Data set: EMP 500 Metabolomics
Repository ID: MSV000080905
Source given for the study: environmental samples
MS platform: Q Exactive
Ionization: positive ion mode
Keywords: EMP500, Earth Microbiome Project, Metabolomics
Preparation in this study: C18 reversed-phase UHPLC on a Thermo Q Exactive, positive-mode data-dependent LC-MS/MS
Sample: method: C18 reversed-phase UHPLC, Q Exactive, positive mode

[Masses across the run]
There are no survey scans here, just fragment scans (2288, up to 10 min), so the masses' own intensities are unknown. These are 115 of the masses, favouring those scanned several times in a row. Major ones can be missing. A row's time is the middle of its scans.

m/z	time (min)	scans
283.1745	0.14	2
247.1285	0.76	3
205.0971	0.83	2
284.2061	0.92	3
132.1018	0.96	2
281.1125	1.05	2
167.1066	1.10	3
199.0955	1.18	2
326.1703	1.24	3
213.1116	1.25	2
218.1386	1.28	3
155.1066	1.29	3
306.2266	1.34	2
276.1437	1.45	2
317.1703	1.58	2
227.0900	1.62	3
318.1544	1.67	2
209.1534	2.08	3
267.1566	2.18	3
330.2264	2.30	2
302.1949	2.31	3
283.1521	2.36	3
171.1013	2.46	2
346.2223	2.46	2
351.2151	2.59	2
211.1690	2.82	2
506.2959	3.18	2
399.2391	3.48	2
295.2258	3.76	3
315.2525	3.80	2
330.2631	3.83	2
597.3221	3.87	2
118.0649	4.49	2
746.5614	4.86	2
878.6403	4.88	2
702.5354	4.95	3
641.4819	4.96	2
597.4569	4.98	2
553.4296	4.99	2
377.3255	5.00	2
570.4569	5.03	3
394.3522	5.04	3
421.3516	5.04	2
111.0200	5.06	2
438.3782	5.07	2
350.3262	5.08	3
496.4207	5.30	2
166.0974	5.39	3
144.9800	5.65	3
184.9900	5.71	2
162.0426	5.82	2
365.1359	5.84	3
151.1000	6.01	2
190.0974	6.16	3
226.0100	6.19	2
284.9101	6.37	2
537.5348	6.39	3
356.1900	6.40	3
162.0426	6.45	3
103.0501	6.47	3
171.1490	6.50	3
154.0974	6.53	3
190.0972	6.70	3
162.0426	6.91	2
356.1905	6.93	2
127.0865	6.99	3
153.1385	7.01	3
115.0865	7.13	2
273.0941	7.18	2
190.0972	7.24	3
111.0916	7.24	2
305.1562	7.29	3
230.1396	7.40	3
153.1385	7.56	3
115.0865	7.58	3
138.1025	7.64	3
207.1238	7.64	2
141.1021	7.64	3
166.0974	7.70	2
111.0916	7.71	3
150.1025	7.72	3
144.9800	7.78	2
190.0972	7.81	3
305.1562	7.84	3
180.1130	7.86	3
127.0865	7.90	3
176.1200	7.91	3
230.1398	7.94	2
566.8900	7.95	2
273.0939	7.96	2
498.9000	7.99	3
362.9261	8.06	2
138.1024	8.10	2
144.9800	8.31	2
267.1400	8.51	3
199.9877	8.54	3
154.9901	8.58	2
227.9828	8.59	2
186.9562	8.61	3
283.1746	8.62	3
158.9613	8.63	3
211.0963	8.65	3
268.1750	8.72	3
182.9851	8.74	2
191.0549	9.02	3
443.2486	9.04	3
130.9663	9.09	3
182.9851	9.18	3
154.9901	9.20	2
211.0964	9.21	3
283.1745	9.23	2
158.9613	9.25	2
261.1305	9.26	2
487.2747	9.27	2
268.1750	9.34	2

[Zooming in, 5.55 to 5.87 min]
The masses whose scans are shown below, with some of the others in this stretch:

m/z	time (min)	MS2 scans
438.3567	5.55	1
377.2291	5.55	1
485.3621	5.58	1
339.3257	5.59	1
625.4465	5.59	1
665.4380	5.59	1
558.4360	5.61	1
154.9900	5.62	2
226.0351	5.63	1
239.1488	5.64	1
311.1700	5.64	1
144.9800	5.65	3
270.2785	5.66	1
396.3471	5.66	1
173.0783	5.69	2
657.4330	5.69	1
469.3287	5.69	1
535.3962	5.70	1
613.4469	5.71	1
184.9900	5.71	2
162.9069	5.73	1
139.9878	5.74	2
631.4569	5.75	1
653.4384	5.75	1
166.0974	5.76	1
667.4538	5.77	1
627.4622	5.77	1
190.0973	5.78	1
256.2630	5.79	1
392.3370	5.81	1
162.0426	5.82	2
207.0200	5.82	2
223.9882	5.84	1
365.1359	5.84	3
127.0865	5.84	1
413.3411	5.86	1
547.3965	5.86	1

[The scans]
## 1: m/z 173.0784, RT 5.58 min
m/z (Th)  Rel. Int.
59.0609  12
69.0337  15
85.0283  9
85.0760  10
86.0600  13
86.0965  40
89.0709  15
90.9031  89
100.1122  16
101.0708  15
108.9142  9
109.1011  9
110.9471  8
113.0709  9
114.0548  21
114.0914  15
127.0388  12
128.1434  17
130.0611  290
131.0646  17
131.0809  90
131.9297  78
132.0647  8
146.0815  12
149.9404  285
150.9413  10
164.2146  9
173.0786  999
Small ions: 131.0809 C5H11N2O2+, 114.0548 C5H8NO2+, 101.0708 C4H9N2O+. Formula: undetermined. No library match.

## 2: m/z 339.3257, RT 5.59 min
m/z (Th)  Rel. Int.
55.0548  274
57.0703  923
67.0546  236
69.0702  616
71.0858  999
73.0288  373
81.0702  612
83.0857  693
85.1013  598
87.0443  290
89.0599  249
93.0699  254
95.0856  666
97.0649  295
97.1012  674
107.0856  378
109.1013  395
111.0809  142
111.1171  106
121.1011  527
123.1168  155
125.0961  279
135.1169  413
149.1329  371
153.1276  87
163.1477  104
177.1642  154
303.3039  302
C22H43O2+; most likely C22H44O3 as [M+H-H2O]+. No structure assigned. (p = 0.82). Likely class: Fatty Acyls.
Peaks: 55.0548 C4H7+; 57.0703 C4H9+; 67.0546 C5H7+; 69.0702 C5H9+; 71.0858 C5H11+; 73.0288 C3H5O2+; 81.0702 C6H9+; 83.0857 C6H11+; 85.1013 C6H13+; 87.0443 C4H7O2+; 93.0699 C7H9+; 95.0856 C7H11+; 97.0649 C6H9O+; 97.1012 C7H13+; 107.0856 C8H11+; 109.1013 C8H13+; 111.0809 C7H11O+; 111.1171 C8H15+; 121.1011 C9H13+; 123.1168 C9H15+; 125.0961 C8H13O+; 135.1169 C10H15+; 149.1329 C11H17+; 153.1276 C10H17O+ (loss of C12H26O); 163.1477 C12H19+; 177.1642 C13H21+; 303.3039 C22H39+ (loss of 2 H2O)

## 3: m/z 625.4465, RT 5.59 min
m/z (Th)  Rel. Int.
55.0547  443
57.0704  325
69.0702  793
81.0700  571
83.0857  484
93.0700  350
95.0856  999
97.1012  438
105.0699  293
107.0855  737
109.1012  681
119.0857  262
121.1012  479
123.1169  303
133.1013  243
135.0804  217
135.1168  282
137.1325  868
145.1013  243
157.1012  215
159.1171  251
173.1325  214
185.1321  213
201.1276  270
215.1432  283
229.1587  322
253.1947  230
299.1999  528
Best ion formula, uncertain: C39H61O6+. (p = 0.77).
Peaks: 55.0547 C4H7+; 57.0704 C4H9+; 69.0702 C5H9+; 81.0700 C6H9+; 83.0857 C6H11+; 93.0700 C7H9+; 95.0856 C7H11+; 97.1012 C7H13+; 105.0699 C8H9+; 107.0855 C8H11+; 109.1012 C8H13+; 119.0857 C9H11+; 121.1012 C9H13+; 123.1169 C9H15+; 133.1013 C10H13+; 135.0804 C9H11O+; 135.1168 C10H15+; 137.1325 C10H17+; 145.1013 C11H13+; 157.1012 C12H13+; 159.1171 C12H15+; 173.1325 C13H17+; 185.1321 C14H17+; 201.1276 C14H17O+; 215.1432 C15H19O+; 229.1587 C16H21O+; 253.1947 C19H25+; 299.1999 C20H27O2+

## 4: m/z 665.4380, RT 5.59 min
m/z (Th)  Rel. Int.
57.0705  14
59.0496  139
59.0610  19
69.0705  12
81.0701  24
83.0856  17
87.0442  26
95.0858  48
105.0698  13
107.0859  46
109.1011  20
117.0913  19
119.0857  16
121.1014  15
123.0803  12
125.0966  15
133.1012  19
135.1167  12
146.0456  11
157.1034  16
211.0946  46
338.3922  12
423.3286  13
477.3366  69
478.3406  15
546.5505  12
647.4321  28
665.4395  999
Small ions: 135.1167 C10H15+, 133.1012 C10H13+, 125.0966 C8H13O+, 123.0803 C8H11O+, 121.1014 C9H13+, 119.0857 C9H11+, 117.0913 C6H13O2+, 109.1011 C8H13+, 107.0859 C8H11+, 105.0698 C8H9+, 95.0858 C7H11+, 87.0442 C4H7O2+, 83.0856 C6H11+, 81.0701 C6H9+, 69.0705 C5H9+, 59.0496 C3H7O+, 57.0705 C4H9+. Formula candidates: C39H62NaO7+ 0.22. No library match.

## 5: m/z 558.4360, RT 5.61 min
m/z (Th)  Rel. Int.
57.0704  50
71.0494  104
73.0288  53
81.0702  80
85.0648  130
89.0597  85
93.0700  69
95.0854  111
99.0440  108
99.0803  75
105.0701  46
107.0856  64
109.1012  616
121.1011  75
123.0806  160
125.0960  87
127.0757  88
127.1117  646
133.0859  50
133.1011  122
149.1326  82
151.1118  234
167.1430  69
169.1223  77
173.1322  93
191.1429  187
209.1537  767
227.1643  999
Best ion formula, uncertain: C31H60NO7+. This spectrum alone may not be enough to confirm it. (p = 0.56).
Peaks: 57.0704 C4H9+; 71.0494 C4H7O+; 73.0288 C3H5O2+; 81.0702 C6H9+; 85.0648 C5H9O+; 93.0700 C7H9+; 95.0854 C7H11+; 99.0440 C5H7O2+; 99.0803 C6H11O+; 105.0701 C8H9+; 107.0856 C8H11+; 109.1012 C8H13+; 121.1011 C9H13+; 123.0806 C8H11O+; 125.0960 C8H13O+; 127.0757 C7H11O2+; 127.1117 C8H15O+; 133.1011 C10H13+; 149.1326 C11H17+; 151.1118 C10H15O+; 167.1430 C11H19O+; 169.1223 C10H17O2+; 173.1322 C13H17+; 191.1429 C13H19O+; 209.1537 C13H21O2+; 227.1643 C13H23O3+

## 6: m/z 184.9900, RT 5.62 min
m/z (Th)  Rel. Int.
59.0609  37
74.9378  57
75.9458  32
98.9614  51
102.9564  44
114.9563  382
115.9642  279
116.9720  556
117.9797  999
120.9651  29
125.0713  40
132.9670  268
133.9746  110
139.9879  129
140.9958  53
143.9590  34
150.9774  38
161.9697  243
Likely inorganic or metal-containing ion. (p = 0.80)

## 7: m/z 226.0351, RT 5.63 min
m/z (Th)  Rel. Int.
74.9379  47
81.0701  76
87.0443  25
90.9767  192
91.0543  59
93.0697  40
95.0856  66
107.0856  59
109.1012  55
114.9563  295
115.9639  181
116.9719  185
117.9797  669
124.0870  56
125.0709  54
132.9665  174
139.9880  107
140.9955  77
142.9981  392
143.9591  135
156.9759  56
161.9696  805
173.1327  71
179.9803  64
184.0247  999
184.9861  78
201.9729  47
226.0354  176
Likely inorganic or metal-containing ion. A better scan would help confirm this. (p = 0.78)

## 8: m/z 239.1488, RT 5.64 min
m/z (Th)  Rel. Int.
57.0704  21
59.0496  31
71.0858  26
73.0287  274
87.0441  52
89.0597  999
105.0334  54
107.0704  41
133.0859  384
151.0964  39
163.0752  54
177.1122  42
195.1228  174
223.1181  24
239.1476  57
[M+H]+ of C10H22O6, probably pentaethylene glycol, OCCOCCOCCOCCOCCO. (p = 0.88). Likely class: Organooxygen compounds.
Peaks: 73.0287 C3H5O2+; 87.0441 C4H7O2+; 89.0597 C4H9O2+ (loss of C6H14O4); 105.0334 C7H5O+; 107.0704 C4H11O3+ (loss of C6H12O3); 133.0859 C6H13O3+ (loss of C4H10O3); 177.1122 C8H17O4+ (loss of C2H6O2); 195.1228 C8H19O5+ (loss of C2H4O); 239.1476 precursor
Chance of each structure for C10H22O6 [M+H]+: pentaethylene glycol, OCCOCCOCCOCCOCCO (0.88); something else (0.12)

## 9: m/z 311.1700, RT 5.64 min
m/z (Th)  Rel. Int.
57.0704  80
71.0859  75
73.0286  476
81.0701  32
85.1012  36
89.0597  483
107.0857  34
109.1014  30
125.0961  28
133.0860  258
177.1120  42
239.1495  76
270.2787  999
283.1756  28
Best ion formula, uncertain: C13H27O8+. (p = 0.90).
Peaks: 57.0704 C4H9+; 71.0859 C5H11+; 73.0286 C3H5O2+; 89.0597 C4H9O2+; 133.0860 C6H13O3+ (loss of C7H14O5); 177.1120 C8H17O4+ (loss of C5H10O4); 239.1495 C10H23O6+ (loss of C3H4O2)

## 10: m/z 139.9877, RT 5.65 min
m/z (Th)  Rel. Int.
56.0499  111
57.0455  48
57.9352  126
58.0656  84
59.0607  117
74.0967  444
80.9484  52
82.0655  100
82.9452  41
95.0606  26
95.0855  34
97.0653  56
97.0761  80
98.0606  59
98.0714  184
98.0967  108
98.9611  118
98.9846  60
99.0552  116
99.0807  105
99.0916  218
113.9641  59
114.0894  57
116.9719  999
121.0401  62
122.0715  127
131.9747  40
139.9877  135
Probably not a sample metabolite as such: nickel adduct ion, NiC4H6N2+. (p = 0.60)

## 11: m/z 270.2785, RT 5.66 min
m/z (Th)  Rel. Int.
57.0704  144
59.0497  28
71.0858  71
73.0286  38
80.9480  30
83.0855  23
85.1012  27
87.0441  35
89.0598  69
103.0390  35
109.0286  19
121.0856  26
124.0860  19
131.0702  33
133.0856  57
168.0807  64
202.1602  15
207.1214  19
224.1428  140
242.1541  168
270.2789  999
Best ion formula, uncertain: C17H36NO+. A better scan would help confirm this.

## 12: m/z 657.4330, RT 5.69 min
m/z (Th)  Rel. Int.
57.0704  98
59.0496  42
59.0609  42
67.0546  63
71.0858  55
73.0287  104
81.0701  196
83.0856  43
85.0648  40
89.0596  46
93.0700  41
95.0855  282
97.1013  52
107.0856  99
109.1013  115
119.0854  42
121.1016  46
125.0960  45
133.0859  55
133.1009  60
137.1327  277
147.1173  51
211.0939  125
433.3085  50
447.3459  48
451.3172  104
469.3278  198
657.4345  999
Best ion formula, uncertain: C37H62NaO8+. (p = 0.58).
Peaks: 57.0704 C4H9+; 59.0496 C3H7O+; 67.0546 C5H7+; 71.0858 C5H11+; 73.0287 C3H5O2+; 81.0701 C6H9+; 83.0856 C6H11+; 85.0648 C5H9O+; 93.0700 C7H9+; 95.0855 C7H11+; 97.1013 C7H13+; 107.0856 C8H11+; 109.1013 C8H13+; 119.0854 C9H11+; 121.1016 C9H13+; 125.0960 C8H13O+; 133.1009 C10H13+; 137.1327 C10H17+; 147.1173 C11H15+; 211.0939 C9H16NaO4+; 433.3085 C28H42NaO2+; 451.3172 C28H44NaO3+; 469.3278 C28H46NaO4+ (loss of C9H16O4); 657.4345 precursor

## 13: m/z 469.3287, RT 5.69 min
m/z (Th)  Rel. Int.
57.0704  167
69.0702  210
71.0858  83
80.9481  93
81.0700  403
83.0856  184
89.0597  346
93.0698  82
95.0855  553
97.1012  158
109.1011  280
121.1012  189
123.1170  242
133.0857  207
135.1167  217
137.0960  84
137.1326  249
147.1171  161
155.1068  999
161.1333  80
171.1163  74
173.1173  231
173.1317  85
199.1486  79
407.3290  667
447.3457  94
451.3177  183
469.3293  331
Best ion formula, uncertain: C30H45O4+. This ion alone may not settle the call. (p = 0.51).
Peaks: 57.0704 C4H9+; 69.0702 C5H9+; 71.0858 C5H11+; 81.0700 C6H9+; 83.0856 C6H11+; 93.0698 C7H9+; 95.0855 C7H11+; 97.1012 C7H13+; 109.1011 C8H13+; 121.1012 C9H13+; 123.1170 C9H15+; 135.1167 C10H15+; 137.0960 C9H13O+; 137.1326 C10H17+; 147.1171 C11H15+; 155.1068 C9H15O2+; 161.1333 C12H17+; 171.1163 C13H15+; 173.1173 C9H17O3+; 173.1317 C13H17+; 199.1486 C15H19+; 469.3293 precursor

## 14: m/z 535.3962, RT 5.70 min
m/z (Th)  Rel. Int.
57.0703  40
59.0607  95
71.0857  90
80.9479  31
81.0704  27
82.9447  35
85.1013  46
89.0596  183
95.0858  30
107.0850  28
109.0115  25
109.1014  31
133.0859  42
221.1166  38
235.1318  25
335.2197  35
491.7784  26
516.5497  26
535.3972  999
Small ions: 133.0859 C6H13O3+, 109.1014 C8H13+, 107.0850 C8H11+, 95.0858 C7H11+, 89.0596 C4H9O2+, 85.1013 C6H13+, 81.0704 C6H9+, 71.0857 C5H11+, 59.0607 C2H7N2+, 57.0703 C4H9+. Often a marker: 133.0859 (polyethylene glycol unit), 89.0596 (polyethylene glycol unit); isomers are possible. Formula: undetermined. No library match.

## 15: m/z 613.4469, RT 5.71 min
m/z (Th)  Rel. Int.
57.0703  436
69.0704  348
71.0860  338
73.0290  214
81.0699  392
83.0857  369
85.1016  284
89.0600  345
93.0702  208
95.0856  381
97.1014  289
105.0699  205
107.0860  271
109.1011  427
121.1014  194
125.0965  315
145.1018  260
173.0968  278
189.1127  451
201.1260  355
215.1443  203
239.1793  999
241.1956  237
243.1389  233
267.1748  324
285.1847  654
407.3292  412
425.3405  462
Best ion formula, uncertain: C38H61O6+. This ion alone may not settle the call. (p = 0.65).
Peaks: 57.0703 C4H9+; 69.0704 C5H9+; 71.0860 C5H11+; 73.0290 C3H5O2+; 81.0699 C6H9+; 83.0857 C6H11+; 85.1016 C6H13+; 93.0702 C7H9+; 95.0856 C7H11+; 97.1014 C7H13+; 105.0699 C8H9+; 107.0860 C8H11+; 109.1011 C8H13+; 121.1014 C9H13+; 125.0965 C8H13O+; 145.1018 C11H13+; 173.0968 C12H13O+; 189.1127 C9H17O4+; 239.1793 C18H23+; 241.1956 C18H25+; 267.1748 C19H23O+; 285.1847 C19H25O2+; 407.3292 C29H43O+; 425.3405 C29H45O2+ (loss of C9H16O4)

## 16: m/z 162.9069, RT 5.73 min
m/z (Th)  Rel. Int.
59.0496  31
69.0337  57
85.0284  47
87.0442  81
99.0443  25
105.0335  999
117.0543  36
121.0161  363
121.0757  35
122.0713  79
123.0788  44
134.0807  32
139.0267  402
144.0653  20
Formula: undetermined. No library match.

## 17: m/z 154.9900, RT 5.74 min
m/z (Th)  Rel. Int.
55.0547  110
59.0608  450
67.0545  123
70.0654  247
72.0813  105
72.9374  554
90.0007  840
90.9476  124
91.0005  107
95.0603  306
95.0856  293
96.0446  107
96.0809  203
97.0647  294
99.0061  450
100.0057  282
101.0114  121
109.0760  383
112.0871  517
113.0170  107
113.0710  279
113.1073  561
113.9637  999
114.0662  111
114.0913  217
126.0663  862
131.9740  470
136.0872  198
Probably not a sample metabolite as such: iron adduct ion, FeC4H7N2O+. (p = 0.93)

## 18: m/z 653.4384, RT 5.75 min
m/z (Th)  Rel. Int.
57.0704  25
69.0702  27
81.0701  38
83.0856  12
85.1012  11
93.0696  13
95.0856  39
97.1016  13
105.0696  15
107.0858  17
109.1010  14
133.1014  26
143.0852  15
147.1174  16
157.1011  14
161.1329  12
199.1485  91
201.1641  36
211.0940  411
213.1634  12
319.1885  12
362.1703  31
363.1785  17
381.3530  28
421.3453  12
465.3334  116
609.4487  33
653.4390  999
C38H62NaO7+; most likely C38H62O7 as [M+Na]+. No structure assigned. This ion alone may not settle the call. (p = 0.85).
Peaks: 57.0704 C4H9+; 69.0702 C5H9+; 81.0701 C6H9+; 95.0856 C7H11+; 107.0858 C8H11+; 133.1014 C10H13+; 199.1485 C15H19+; 201.1641 C15H21+; 211.0940 C9H16NaO4+; 363.1785 C18H28NaO6+; 465.3334 C29H46NaO3+ (loss of C9H16O4); 609.4487 C37H62NaO5+ (loss of CO2); 653.4390 precursor

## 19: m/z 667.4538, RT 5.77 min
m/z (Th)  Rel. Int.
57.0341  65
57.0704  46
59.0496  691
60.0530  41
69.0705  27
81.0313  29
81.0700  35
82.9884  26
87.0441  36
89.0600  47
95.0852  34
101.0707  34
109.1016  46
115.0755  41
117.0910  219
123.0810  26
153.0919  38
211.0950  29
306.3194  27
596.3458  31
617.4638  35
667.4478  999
Small ions: 117.0910 C6H13O2+, 115.0755 C6H11O2+, 109.1016 C8H13+, 89.0600 C4H9O2+, 87.0441 C4H7O2+, 81.0700 C6H9+, 59.0496 C3H7O+, 57.0704 C4H9+, 57.0341 C3H5O+. Formula: undetermined. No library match.

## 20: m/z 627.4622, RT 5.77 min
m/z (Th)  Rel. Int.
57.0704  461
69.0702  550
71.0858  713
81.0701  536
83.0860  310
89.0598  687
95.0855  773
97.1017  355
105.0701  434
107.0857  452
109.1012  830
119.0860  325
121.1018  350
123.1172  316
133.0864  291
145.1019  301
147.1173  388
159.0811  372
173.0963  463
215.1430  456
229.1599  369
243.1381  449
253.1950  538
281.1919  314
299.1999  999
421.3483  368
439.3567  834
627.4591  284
Small ions: 147.1173 C11H15+, 133.0864 C6H13O3+, 123.1172 C9H15+, 119.0860 C9H11+, 109.1012 C8H13+, 107.0857 C8H11+, 105.0701 C8H9+, 97.1017 C7H13+, 95.0855 C7H11+, 89.0598 C4H9O2+, 83.0860 C6H11+, 81.0701 C6H9+, 71.0858 C5H11+, 69.0702 C5H9+, 57.0704 C4H9+. Often a marker: 133.0864 (polyethylene glycol unit), 89.0598 (polyethylene glycol unit); isomers are possible. Formula: undetermined. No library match. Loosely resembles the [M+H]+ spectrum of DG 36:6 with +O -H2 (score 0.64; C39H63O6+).

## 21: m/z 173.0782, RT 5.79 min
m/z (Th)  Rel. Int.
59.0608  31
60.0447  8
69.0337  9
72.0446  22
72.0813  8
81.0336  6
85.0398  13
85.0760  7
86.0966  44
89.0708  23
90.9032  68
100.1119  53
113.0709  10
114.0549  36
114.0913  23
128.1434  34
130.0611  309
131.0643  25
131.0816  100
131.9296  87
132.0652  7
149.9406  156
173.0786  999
Small ions: 131.0816 C5H11N2O2+, 114.0549 C5H8NO2+. Formula: undetermined. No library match.

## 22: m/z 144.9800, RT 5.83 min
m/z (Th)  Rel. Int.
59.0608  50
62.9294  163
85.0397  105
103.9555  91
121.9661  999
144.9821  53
Likely inorganic or metal-containing ion. A better scan would help confirm this. (p = 0.78)

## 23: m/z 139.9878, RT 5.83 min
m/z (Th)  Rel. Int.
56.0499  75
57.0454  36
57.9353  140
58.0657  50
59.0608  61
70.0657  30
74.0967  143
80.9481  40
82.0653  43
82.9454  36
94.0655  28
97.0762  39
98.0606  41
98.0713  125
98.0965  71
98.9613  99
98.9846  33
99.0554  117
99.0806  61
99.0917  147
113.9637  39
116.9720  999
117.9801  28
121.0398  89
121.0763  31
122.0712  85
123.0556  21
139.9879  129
Probably not a sample metabolite as such: nickel adduct ion, NiC4H6N2+. (p = 0.60)

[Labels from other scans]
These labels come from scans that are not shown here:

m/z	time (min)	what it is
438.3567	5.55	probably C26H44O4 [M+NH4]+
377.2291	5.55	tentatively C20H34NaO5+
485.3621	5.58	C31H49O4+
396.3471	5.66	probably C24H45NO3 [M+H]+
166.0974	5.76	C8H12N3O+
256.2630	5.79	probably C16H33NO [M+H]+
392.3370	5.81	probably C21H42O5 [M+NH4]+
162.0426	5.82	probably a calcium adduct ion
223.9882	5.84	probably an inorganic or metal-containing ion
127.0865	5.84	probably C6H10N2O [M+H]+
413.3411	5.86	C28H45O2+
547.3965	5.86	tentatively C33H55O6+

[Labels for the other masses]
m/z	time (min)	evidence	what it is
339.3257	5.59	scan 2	probably C22H44O3 [M+H-H2O]+
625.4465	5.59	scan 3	tentatively C39H61O6+
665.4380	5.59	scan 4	unknown
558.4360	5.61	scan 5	tentatively C31H60NO7+
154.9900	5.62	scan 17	probably an iron adduct ion
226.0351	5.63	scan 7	probably an inorganic or metal-containing ion
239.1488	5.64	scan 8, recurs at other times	likely pentaethylene glycol, C10H22O6 [M+H]+, usually a lab contaminant (perhaps background, or a peak's tail)
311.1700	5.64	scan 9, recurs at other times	tentatively C13H27O8+ (perhaps background, or a peak's tail)
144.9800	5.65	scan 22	probably an inorganic or metal-containing ion
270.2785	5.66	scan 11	tentatively C17H36NO+
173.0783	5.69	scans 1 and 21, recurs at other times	unknown (perhaps background, or a peak's tail)
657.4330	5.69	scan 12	tentatively C37H62NaO8+
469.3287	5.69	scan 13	tentatively C30H45O4+
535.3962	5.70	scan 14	unknown
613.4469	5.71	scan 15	tentatively C38H61O6+
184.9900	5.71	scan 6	probably an inorganic or metal-containing ion
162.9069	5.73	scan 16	unknown
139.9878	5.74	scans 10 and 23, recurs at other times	probably a nickel adduct ion (perhaps background, or a peak's tail)
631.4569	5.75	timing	probably [M+H]+ of the molecule that gives 653.4384 (C38H62O7)
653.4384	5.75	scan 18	probably C38H62O7 [M+Na]+
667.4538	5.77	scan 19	unknown
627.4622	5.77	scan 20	unknown
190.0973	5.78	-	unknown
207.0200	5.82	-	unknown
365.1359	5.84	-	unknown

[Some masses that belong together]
- At 5.75 min, 2 masses probably come from one molecule, C38H62O7: 653.4384 [M+Na]+ and 631.4569 [M+H]+.